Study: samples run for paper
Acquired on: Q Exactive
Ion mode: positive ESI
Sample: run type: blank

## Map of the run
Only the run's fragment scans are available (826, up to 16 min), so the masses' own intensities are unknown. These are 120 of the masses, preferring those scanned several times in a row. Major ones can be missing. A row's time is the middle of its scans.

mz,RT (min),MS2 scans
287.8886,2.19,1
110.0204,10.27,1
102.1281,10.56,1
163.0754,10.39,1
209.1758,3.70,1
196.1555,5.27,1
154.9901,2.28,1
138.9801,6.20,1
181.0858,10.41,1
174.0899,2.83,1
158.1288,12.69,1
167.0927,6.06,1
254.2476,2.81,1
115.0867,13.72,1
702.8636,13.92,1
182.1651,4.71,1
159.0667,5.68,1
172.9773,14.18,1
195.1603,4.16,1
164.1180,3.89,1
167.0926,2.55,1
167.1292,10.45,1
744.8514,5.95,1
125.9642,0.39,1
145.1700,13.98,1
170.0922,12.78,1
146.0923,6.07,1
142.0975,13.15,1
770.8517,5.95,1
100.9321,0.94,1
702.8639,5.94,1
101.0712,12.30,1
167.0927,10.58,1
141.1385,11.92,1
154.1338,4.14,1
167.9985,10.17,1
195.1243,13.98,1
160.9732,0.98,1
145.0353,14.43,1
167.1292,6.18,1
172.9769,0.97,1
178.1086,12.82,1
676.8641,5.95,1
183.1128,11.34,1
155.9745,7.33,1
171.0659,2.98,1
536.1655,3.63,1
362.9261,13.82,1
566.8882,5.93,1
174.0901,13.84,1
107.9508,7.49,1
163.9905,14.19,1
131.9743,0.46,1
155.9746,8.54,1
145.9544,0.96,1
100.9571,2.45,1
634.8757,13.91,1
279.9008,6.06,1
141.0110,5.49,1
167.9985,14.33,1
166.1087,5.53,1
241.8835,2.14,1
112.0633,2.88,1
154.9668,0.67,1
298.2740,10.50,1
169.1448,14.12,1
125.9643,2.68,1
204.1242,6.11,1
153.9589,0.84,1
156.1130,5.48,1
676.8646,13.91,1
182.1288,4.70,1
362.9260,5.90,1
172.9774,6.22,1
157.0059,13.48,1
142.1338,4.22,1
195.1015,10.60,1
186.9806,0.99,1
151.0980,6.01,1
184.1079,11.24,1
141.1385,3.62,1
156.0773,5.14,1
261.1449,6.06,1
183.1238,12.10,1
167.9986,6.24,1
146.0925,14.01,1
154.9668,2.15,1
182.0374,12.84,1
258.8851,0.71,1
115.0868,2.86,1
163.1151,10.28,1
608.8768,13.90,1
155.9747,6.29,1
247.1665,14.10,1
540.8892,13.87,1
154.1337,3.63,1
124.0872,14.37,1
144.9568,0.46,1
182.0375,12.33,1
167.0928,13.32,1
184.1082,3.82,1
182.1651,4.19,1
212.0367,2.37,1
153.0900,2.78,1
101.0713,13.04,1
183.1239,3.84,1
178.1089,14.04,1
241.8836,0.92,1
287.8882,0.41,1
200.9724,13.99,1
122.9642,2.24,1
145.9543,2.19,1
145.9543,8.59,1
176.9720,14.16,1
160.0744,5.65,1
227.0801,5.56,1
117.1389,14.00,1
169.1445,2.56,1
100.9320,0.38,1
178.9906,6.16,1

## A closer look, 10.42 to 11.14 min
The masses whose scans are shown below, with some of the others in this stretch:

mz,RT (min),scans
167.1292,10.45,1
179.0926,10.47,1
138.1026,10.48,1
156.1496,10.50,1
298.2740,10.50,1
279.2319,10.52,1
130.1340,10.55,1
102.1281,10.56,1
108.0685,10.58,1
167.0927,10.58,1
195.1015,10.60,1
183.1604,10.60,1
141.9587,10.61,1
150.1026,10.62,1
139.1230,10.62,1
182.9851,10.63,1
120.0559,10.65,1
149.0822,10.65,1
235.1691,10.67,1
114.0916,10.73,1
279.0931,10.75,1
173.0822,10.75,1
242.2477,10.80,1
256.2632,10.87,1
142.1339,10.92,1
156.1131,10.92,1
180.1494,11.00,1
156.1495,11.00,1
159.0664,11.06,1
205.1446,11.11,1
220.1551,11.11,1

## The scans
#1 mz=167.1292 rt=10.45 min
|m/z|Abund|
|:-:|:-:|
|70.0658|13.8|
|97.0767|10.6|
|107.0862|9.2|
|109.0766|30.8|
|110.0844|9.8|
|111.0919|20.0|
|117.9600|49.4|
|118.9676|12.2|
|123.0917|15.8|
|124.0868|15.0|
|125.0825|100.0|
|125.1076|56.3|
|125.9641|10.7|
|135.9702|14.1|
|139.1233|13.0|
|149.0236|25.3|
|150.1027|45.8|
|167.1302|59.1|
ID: Ion C8H15N4+, likely [M+H]+ of C8H14N4; structure open.
Fragment ions:
  167.1302 precursor
  150.1027 C8H12N3+ loss of NH3
  125.1076 C7H13N2+ loss of CH2N2
  125.0825 C5H9N4+ loss of C3H6
  124.0868 C6H10N3+ loss of C2H5N
  123.0917 C7H11N2+ loss of CH4N2
  111.0919 C6H11N2+ loss of C2H4N2
  109.0766 C6H9N2+ loss of C2H6N2
  97.0767 C5H9N2+ loss of C3H6N2
  70.0658 C4H8N+ loss of C4H7N3

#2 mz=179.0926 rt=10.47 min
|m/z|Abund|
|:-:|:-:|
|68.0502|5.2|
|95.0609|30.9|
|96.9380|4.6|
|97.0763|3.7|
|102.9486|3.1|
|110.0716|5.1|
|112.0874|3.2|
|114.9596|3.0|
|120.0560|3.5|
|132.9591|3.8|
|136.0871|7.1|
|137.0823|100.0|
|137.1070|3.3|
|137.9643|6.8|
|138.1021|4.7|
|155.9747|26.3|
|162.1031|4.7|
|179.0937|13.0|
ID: Ion C8H11N4O+, likely [M+H]+ of C8H10N4O; structure open.
Fragment ions:
  179.0937 precursor
  137.0823 C6H9N4+ loss of C2H2O
  136.0871 C7H10N3+ loss of HNCO
  110.0716 C5H8N3+ loss of C3H3NO
  95.0609 C5H7N2+ loss of C3H4N2O
  68.0502 C4H6N+

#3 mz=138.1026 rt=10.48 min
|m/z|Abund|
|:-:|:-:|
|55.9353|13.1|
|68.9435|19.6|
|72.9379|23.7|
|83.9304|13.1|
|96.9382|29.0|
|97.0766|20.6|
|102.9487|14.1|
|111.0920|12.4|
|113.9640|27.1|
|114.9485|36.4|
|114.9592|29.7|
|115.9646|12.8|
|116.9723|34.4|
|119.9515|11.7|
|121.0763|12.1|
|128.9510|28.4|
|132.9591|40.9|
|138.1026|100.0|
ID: Tentative composition C7H12N3+. Much of the strong signal is not assigned to this ion.

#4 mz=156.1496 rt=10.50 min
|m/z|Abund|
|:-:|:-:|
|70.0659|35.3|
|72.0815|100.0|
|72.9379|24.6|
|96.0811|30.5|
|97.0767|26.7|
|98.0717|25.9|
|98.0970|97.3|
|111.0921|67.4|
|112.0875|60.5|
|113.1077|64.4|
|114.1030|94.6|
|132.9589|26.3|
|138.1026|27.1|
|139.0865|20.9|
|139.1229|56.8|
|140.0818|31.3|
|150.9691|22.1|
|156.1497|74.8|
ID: Ion C8H18N3+, likely [M+H]+ of C8H17N3; structure open.
Fragment ions:
  156.1497 precursor
  139.1229 C8H15N2+ loss of NH3
  114.1030 C5H12N3+ loss of C3H6
  113.1077 C6H13N2+ loss of C2H5N
  112.0875 C5H10N3+ loss of C3H8
  111.0921 C6H11N2+ loss of C2H7N
  98.0970 C6H12N+ loss of C2H6N2
  98.0717 C4H8N3+ loss of C4H10
  97.0767 C5H9N2+ loss of C3H9N
  96.0811 C6H10N+ loss of C2H8N2
  72.0815 C4H10N+ loss of C4H8N2
  70.0659 C4H8N+ loss of C4H10N2

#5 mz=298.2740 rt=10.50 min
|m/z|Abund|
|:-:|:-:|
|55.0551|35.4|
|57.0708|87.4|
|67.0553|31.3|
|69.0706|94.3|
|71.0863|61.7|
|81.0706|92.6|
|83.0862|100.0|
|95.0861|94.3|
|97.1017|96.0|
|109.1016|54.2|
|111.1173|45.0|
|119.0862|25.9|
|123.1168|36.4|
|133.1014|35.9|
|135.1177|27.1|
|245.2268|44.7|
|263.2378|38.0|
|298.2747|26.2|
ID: Tentative composition C18H36NO2+.
Fragment ions:
  298.2747 precursor
  263.2378 C18H31O+ loss of H2O + NH3
  245.2268 C18H29+ loss of 2 H2O + NH3
  135.1177 C10H15+
  133.1014 C10H13+
  123.1168 C9H15+
  119.0862 C9H11+
  111.1173 C8H15+
  109.1016 C8H13+
  97.1017 C7H13+
  95.0861 C7H11+
  83.0862 C6H11+
  81.0706 C6H9+
  71.0863 C5H11+
  69.0706 C5H9+
  67.0553 C5H7+
  57.0708 C4H9+
  55.0551 C4H7+

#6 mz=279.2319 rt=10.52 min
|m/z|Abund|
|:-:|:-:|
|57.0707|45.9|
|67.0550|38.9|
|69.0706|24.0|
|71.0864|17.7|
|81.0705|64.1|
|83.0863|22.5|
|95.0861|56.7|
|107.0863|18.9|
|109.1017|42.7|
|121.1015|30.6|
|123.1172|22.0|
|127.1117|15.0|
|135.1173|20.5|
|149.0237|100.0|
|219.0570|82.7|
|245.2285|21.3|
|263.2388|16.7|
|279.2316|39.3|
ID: The ion is C18H31O2+.
Fragment ions:
  279.2316 precursor
  135.1173 C10H15+
  127.1117 C8H15O+
  123.1172 C9H15+
  121.1015 C9H13+
  109.1017 C8H13+
  107.0863 C8H11+
  95.0861 C7H11+
  83.0863 C6H11+
  81.0705 C6H9+
  71.0864 C5H11+
  69.0706 C5H9+
  67.0550 C5H7+
  57.0707 C4H9+

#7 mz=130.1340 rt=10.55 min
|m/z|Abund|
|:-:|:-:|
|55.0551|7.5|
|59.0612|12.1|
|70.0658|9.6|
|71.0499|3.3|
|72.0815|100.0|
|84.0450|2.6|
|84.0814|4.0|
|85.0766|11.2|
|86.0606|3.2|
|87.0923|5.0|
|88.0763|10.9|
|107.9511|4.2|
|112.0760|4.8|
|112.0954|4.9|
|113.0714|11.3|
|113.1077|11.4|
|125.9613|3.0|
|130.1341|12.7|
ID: Ion C6H16N3+, likely [M+H]+ of C6H15N3; structure open. Class: Organonitrogen compounds.
Chance of each structure for C6H15N3 [M+H]+:
  N'-(1-aminoethenyl)butane-1,4-diamine, C=C(N)NCCCCN 14%
  1,4,7-Triazacyclononane, C1CNCCNCCN1 4%
  N-(4-aminobutyl)-N'-methylmethanimidamide, CN=CNCCCCN 4%
  other 78%
Fragment ions:
  130.1341 precursor
  113.1077 C6H13N2+ loss of NH3
  87.0923 C4H11N2+ loss of C2H5N
  85.0766 C4H9N2+ loss of C2H7N
  84.0814 C5H10N+ loss of CH6N2
  72.0815 C4H10N+ loss of C2H6N2
  70.0658 C4H8N+ loss of C2H8N2
  59.0612 C2H7N2+ loss of C4H9N
  55.0551 C4H7+ loss of C2H9N3

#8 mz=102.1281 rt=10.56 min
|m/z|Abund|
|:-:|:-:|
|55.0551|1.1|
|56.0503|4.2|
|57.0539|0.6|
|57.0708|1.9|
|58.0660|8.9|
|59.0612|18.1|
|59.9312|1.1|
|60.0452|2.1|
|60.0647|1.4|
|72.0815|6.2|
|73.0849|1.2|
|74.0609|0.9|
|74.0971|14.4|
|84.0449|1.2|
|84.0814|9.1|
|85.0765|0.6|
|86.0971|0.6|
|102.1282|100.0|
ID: Ion C6H16N+, likely [M+H]+ of C6H15N; structure open.

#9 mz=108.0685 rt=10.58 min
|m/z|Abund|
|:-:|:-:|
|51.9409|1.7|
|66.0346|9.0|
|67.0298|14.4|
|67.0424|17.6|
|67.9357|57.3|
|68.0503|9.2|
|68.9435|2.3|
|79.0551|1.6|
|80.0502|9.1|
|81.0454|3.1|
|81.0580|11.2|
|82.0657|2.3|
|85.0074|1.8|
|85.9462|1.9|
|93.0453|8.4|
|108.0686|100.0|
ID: Losses from the precursor: HCN to 81.0580. Fragments with one fitting formula: 68.0503 C4H6N+, 67.0298 C3H3N2+, 66.0346 C4H4N+.

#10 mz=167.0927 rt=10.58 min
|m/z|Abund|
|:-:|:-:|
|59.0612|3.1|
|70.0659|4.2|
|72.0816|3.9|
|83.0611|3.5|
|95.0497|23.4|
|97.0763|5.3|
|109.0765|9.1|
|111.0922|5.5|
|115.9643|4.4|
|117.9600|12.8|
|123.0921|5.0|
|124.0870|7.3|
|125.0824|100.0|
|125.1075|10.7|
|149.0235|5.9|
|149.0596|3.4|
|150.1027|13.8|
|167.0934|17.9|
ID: Ion C7H11N4O+, likely [M+H]+ of C7H10N4O; structure open. Class: Organonitrogen compounds.
Chance of each structure for C7H10N4O [M+H]+:
  CC(=O)Nc1nc(C)nc(C)n1 (in silico) 9%
  CC(=O)Nc1nnc(C)c(C)n1 (in silico) 5%
  N-(4-amino-2-methylpyrimidin-5-yl)acetamide, CC(=O)Nc1cnc(C)nc1N 4%
  other 82%
Fragment ions:
  167.0934 precursor
  125.0824 C5H9N4+ loss of C2H2O
  124.0870 C6H10N3+ loss of HNCO
  111.0922 C6H11N2+ loss of CN2O
  109.0765 C6H9N2+ loss of CH2N2O
  97.0763 C5H9N2+ loss of C2H2N2O
  70.0659 C4H8N+ loss of C3H3N3O

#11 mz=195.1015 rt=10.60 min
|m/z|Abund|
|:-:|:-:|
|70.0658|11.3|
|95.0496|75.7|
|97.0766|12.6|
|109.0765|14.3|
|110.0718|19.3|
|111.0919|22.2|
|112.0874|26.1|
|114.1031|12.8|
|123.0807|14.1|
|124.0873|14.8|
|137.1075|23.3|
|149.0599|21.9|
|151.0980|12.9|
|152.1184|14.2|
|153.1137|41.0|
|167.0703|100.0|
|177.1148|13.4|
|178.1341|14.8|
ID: Losses from the precursor: C2H4 to 167.0703, C2H6O to 149.0599. Fragments with one fitting formula: 70.0658 C4H8N+.

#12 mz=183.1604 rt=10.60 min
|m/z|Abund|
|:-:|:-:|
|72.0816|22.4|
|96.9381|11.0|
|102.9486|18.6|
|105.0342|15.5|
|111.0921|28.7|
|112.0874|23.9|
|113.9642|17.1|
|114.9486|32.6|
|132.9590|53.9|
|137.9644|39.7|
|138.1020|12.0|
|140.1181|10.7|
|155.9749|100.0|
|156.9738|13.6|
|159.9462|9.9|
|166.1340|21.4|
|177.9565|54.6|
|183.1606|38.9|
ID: Tentative composition C9H19N4+. This spectrum alone may not be enough to confirm it. Much of the strong signal is not assigned to this ion.

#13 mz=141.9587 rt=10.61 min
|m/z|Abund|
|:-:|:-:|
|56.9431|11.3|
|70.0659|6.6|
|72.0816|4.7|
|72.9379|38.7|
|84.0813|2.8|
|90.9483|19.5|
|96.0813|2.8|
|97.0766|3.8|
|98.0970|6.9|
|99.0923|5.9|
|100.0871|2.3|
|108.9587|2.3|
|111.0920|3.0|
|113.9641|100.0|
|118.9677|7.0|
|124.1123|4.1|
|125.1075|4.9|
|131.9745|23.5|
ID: Likely inorganic or metal-containing ion.

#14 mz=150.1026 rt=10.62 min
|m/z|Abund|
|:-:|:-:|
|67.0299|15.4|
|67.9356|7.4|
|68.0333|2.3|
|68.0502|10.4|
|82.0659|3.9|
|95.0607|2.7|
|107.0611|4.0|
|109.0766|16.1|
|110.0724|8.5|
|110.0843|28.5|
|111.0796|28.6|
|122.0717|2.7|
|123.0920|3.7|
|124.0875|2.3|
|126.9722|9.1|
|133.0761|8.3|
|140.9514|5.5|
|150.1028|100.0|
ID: The ion is C8H12N3+.
Fragment ions:
  150.1028 precursor
  133.0761 C8H9N2+ loss of NH3
  124.0875 C6H10N3+ loss of C2H2
  123.0920 C7H11N2+ loss of HCN
  122.0717 C6H8N3+ loss of C2H4
  110.0724 C5H8N3+ loss of C3H4
  109.0766 C6H9N2+ loss of C2H3N
  107.0611 C6H7N2+ loss of C2H5N
  95.0607 C5H7N2+ loss of C3H5N
  82.0659 C5H8N+ loss of C3H4N2
  68.0502 C4H6N+ loss of C4H6N2
  67.0299 C3H3N2+ loss of C5H9N

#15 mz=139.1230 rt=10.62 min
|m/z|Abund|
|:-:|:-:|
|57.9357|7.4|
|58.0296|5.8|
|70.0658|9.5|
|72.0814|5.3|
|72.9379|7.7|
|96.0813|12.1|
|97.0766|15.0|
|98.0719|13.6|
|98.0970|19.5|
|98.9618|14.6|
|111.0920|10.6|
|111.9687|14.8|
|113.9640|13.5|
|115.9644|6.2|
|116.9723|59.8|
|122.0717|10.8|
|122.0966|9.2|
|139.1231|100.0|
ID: Tentative composition C8H15N2+. This ion alone may not settle the call.

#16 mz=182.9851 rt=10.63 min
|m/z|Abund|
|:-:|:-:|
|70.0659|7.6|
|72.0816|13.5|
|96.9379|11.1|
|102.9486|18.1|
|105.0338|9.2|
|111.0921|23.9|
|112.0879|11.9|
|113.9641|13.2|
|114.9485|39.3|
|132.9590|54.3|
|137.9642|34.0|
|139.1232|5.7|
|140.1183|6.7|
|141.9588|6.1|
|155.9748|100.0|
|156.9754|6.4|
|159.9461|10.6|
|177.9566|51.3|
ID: Likely inorganic or metal-containing ion.

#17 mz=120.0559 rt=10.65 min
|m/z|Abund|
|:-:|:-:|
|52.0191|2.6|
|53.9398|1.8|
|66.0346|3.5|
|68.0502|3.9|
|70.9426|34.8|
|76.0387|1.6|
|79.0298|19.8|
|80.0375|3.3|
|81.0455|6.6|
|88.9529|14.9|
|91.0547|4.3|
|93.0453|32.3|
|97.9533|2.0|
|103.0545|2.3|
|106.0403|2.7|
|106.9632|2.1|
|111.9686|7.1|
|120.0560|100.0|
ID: The ion is C6H6N3+.

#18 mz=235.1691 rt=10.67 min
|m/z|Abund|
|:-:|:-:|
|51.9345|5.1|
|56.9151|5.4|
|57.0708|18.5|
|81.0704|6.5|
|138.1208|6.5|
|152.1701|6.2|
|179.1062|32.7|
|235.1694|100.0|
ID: [M+H]+ of C15H22O2; a weak lead is 3,5-Ditert-butyl-4-hydroxybenzaldehyde, CC(C)(C)c1cc(C=O)cc(C(C)(C)C)c1O or something close to it.
Chance of each structure for C15H22O2 [M+H]+:
  3,5-Ditert-butyl-4-hydroxybenzaldehyde, CC(C)(C)c1cc(C=O)cc(C(C)(C)C)c1O 42%
  3,5-Di-tert-butylsalicylaldehyde, CC(C)(C)c1cc(C=O)c(O)c(C(C)(C)C)c1 6%
  other 52%
Fragment ions:
  235.1694 precursor
  179.1062 C11H15O2+ loss of C4H8
  81.0704 C6H9+
  57.0708 C4H9+

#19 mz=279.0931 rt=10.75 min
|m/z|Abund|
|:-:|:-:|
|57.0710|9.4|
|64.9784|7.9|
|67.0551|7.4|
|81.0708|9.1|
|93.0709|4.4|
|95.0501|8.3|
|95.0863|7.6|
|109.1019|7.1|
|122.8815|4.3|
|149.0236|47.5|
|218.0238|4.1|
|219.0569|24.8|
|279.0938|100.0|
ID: Tentative composition C18H16OP+.

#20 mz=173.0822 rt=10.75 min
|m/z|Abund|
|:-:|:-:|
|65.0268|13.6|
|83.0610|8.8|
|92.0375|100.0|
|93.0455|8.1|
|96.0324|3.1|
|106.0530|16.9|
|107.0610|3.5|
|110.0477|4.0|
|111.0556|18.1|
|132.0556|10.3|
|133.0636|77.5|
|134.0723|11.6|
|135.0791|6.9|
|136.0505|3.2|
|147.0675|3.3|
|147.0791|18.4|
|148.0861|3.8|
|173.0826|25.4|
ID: Ranked ion formulas (unconfirmed): C9H9N4+ 0.59. If right, neutral C9H8N4, [M+H]+. Under C9H9N4+: fragments: 134.0723 C7H8N3+, 132.0556 C7H6N3+, 93.0455 C5H5N2+.

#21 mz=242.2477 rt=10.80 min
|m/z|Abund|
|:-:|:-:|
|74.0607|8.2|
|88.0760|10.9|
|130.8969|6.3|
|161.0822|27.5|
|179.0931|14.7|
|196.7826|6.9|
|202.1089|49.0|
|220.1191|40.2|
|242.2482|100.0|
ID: Fragments with one fitting formula: 88.0760 C4H10NO+, 74.0607 C3H8NO+.

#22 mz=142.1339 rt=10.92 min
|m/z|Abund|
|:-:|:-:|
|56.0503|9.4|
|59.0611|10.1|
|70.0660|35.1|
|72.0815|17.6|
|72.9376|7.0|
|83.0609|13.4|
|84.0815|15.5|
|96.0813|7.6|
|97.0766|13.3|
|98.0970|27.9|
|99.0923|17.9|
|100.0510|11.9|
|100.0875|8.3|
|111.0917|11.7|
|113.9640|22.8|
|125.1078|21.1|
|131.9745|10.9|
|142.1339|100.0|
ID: Ion C7H16N3+, likely [M+H]+ of C7H15N3; structure open.
Fragment ions:
  142.1339 precursor
  125.1078 C7H13N2+ loss of NH3
  111.0917 C6H11N2+ loss of CH5N
  100.0875 C4H10N3+ loss of C3H6
  99.0923 C5H11N2+ loss of C2H5N
  98.0970 C6H12N+ loss of CH4N2
  97.0766 C5H9N2+ loss of C2H7N
  96.0813 C6H10N+ loss of CH6N2
  84.0815 C5H10N+ loss of C2H6N2
  83.0609 C4H7N2+ loss of C3H9N
  72.0815 C4H10N+ loss of C3H6N2
  70.0660 C4H8N+ loss of C3H8N2
  59.0611 C2H7N2+ loss of C5H9N
  56.0503 C3H6N+ loss of C4H10N2

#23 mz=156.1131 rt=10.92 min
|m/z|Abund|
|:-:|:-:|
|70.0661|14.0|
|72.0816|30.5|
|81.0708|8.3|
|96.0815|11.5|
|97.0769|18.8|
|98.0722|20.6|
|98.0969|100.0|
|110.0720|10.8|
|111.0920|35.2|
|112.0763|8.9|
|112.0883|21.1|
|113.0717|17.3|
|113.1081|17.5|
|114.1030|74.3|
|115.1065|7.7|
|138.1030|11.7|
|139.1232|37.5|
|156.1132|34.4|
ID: Ion C7H14N3O+, likely [M+H]+ of C7H13N3O; structure open.
Fragment ions:
  156.1132 precursor
  138.1030 C7H12N3+ loss of H2O
  114.1030 C5H12N3+ loss of C2H2O
  113.1081 C6H13N2+ loss of HNCO
  113.0717 C5H9N2O+ loss of C2H5N
  112.0883 C5H10N3+ loss of C2H4O
  112.0763 C6H10NO+ loss of CH4N2
  111.0920 C6H11N2+ loss of CH3NO
  110.0720 C5H8N3+ loss of C2H6O
  98.0969 C6H12N+ loss of CH2N2O
  98.0722 C4H8N3+ loss of C3H6O
  97.0769 C5H9N2+ loss of C2H5NO
  96.0815 C6H10N+ loss of CH4N2O
  81.0708 C6H9+ loss of CH5N3O
  72.0816 C4H10N+ loss of C3H4N2O
  70.0661 C4H8N+ loss of C3H6N2O

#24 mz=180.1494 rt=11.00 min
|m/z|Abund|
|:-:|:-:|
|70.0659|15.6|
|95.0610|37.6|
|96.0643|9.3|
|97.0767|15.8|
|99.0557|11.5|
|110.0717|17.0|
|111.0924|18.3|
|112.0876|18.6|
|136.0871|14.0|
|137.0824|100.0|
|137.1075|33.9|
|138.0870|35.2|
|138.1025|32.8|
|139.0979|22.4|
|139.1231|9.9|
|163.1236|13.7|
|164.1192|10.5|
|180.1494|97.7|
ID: Tentative composition C10H18N3+.
Fragment ions:
  180.1494 precursor
  164.1192 C9H14N3+ loss of CH4
  163.1236 C10H15N2+ loss of NH3
  139.1231 C8H15N2+ loss of C2H3N
  138.1025 C7H12N3+ loss of C3H6
  137.1075 C8H13N2+ loss of C2H5N
  136.0871 C7H10N3+ loss of C3H8
  112.0876 C5H10N3+ loss of C5H8
  111.0924 C6H11N2+ loss of C4H7N
  110.0717 C5H8N3+ loss of C5H10
  97.0767 C5H9N2+ loss of C5H9N
  95.0610 C5H7N2+ loss of C5H11N
  70.0659 C4H8N+

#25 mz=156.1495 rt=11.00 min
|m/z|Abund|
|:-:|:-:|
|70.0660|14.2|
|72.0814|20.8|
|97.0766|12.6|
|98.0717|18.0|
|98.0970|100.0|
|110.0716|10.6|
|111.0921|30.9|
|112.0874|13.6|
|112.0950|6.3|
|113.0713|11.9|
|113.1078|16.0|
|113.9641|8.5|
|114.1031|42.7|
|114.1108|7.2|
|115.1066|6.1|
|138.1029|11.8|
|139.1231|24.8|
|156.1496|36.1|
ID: Ion C8H18N3+, likely [M+H]+ of C8H17N3; structure open.
Fragment ions:
  156.1496 precursor
  139.1231 C8H15N2+ loss of NH3
  114.1031 C5H12N3+ loss of C3H6
  113.1078 C6H13N2+ loss of C2H5N
  112.0874 C5H10N3+ loss of C3H8
  111.0921 C6H11N2+ loss of C2H7N
  98.0970 C6H12N+ loss of C2H6N2
  98.0717 C4H8N3+ loss of C4H10
  97.0766 C5H9N2+ loss of C3H9N
  72.0814 C4H10N+ loss of C4H8N2
  70.0660 C4H8N+ loss of C4H10N2

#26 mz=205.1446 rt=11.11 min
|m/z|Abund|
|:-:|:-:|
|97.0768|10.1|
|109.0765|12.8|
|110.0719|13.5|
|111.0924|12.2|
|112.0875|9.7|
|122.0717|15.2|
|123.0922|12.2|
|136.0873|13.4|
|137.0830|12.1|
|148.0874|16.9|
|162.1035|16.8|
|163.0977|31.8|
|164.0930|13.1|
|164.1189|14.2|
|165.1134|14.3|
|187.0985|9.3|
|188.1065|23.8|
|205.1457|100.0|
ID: Tentative composition C11H17N4+.
Fragment ions:
  205.1457 precursor
  165.1134 C8H13N4+ loss of C3H4
  164.1189 C9H14N3+ loss of C2H3N
  163.0977 C8H11N4+ loss of C3H6
  162.1035 C9H12N3+ loss of C2H5N
  148.0874 C8H10N3+ loss of C3H7N
  137.0830 C6H9N4+ loss of C5H8
  136.0873 C7H10N3+ loss of C4H7N
  123.0922 C7H11N2+ loss of C4H6N2
  122.0717 C6H8N3+ loss of C5H9N
  112.0875 C5H10N3+ loss of C6H7N
  111.0924 C6H11N2+ loss of C5H6N2
  110.0719 C5H8N3+ loss of C6H9N
  109.0765 C6H9N2+ loss of C5H8N2
  97.0768 C5H9N2+

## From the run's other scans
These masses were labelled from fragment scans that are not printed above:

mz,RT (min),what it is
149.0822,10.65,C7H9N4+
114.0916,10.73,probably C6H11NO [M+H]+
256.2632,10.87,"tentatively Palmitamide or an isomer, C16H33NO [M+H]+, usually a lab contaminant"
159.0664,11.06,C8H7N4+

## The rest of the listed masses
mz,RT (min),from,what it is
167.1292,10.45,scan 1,probably C8H14N4 [M+H]+
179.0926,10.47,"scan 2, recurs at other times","probably C8H10N4O [M+H]+ (perhaps background, or a peak's tail)"
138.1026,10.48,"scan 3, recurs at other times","tentatively C7H12N3+ (the spectrum may be mixed) (perhaps background, or a peak's tail)"
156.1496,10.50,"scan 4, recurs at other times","probably C8H17N3 [M+H]+ (perhaps background, or a peak's tail)"
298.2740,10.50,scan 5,tentatively C18H36NO2+
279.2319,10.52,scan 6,C18H31O2+
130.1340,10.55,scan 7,probably C6H15N3 [M+H]+
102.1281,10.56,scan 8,probably C6H15N [M+H]+
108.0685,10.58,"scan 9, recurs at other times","not assigned (perhaps background, or a peak's tail)"
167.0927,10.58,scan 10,probably C7H10N4O [M+H]+
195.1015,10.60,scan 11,not assigned
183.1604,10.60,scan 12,tentatively C9H19N4+ (the spectrum may be mixed)
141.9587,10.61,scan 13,probably an inorganic or metal-containing ion
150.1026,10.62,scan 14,C8H12N3+
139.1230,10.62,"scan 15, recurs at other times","tentatively C8H15N2+ (perhaps background, or a peak's tail)"
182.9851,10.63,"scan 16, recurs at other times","probably an inorganic or metal-containing ion (perhaps background, or a peak's tail)"
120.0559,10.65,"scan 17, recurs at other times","probably C6H6N3+ (perhaps background, or a peak's tail)"
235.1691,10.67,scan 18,"tentatively 3,5-Ditert-butyl-4-hydroxybenzaldehyde or an isomer, C15H22O2 [M+H]+, usually a lab contaminant"
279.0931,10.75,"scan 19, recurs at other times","tentatively C18H16OP+ (perhaps background, or a peak's tail)"
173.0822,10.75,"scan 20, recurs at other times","not assigned (perhaps background, or a peak's tail)"
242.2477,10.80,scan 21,not assigned
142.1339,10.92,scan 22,probably C7H15N3 [M+H]+
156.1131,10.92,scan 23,probably C7H13N3O [M+H]+
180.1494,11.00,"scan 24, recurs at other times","tentatively C10H18N3+ (perhaps background, or a peak's tail)"
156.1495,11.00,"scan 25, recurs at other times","probably C8H17N3 [M+H]+ (perhaps background, or a peak's tail)"
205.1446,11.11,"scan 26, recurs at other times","tentatively C11H17N4+ (perhaps background, or a peak's tail)"
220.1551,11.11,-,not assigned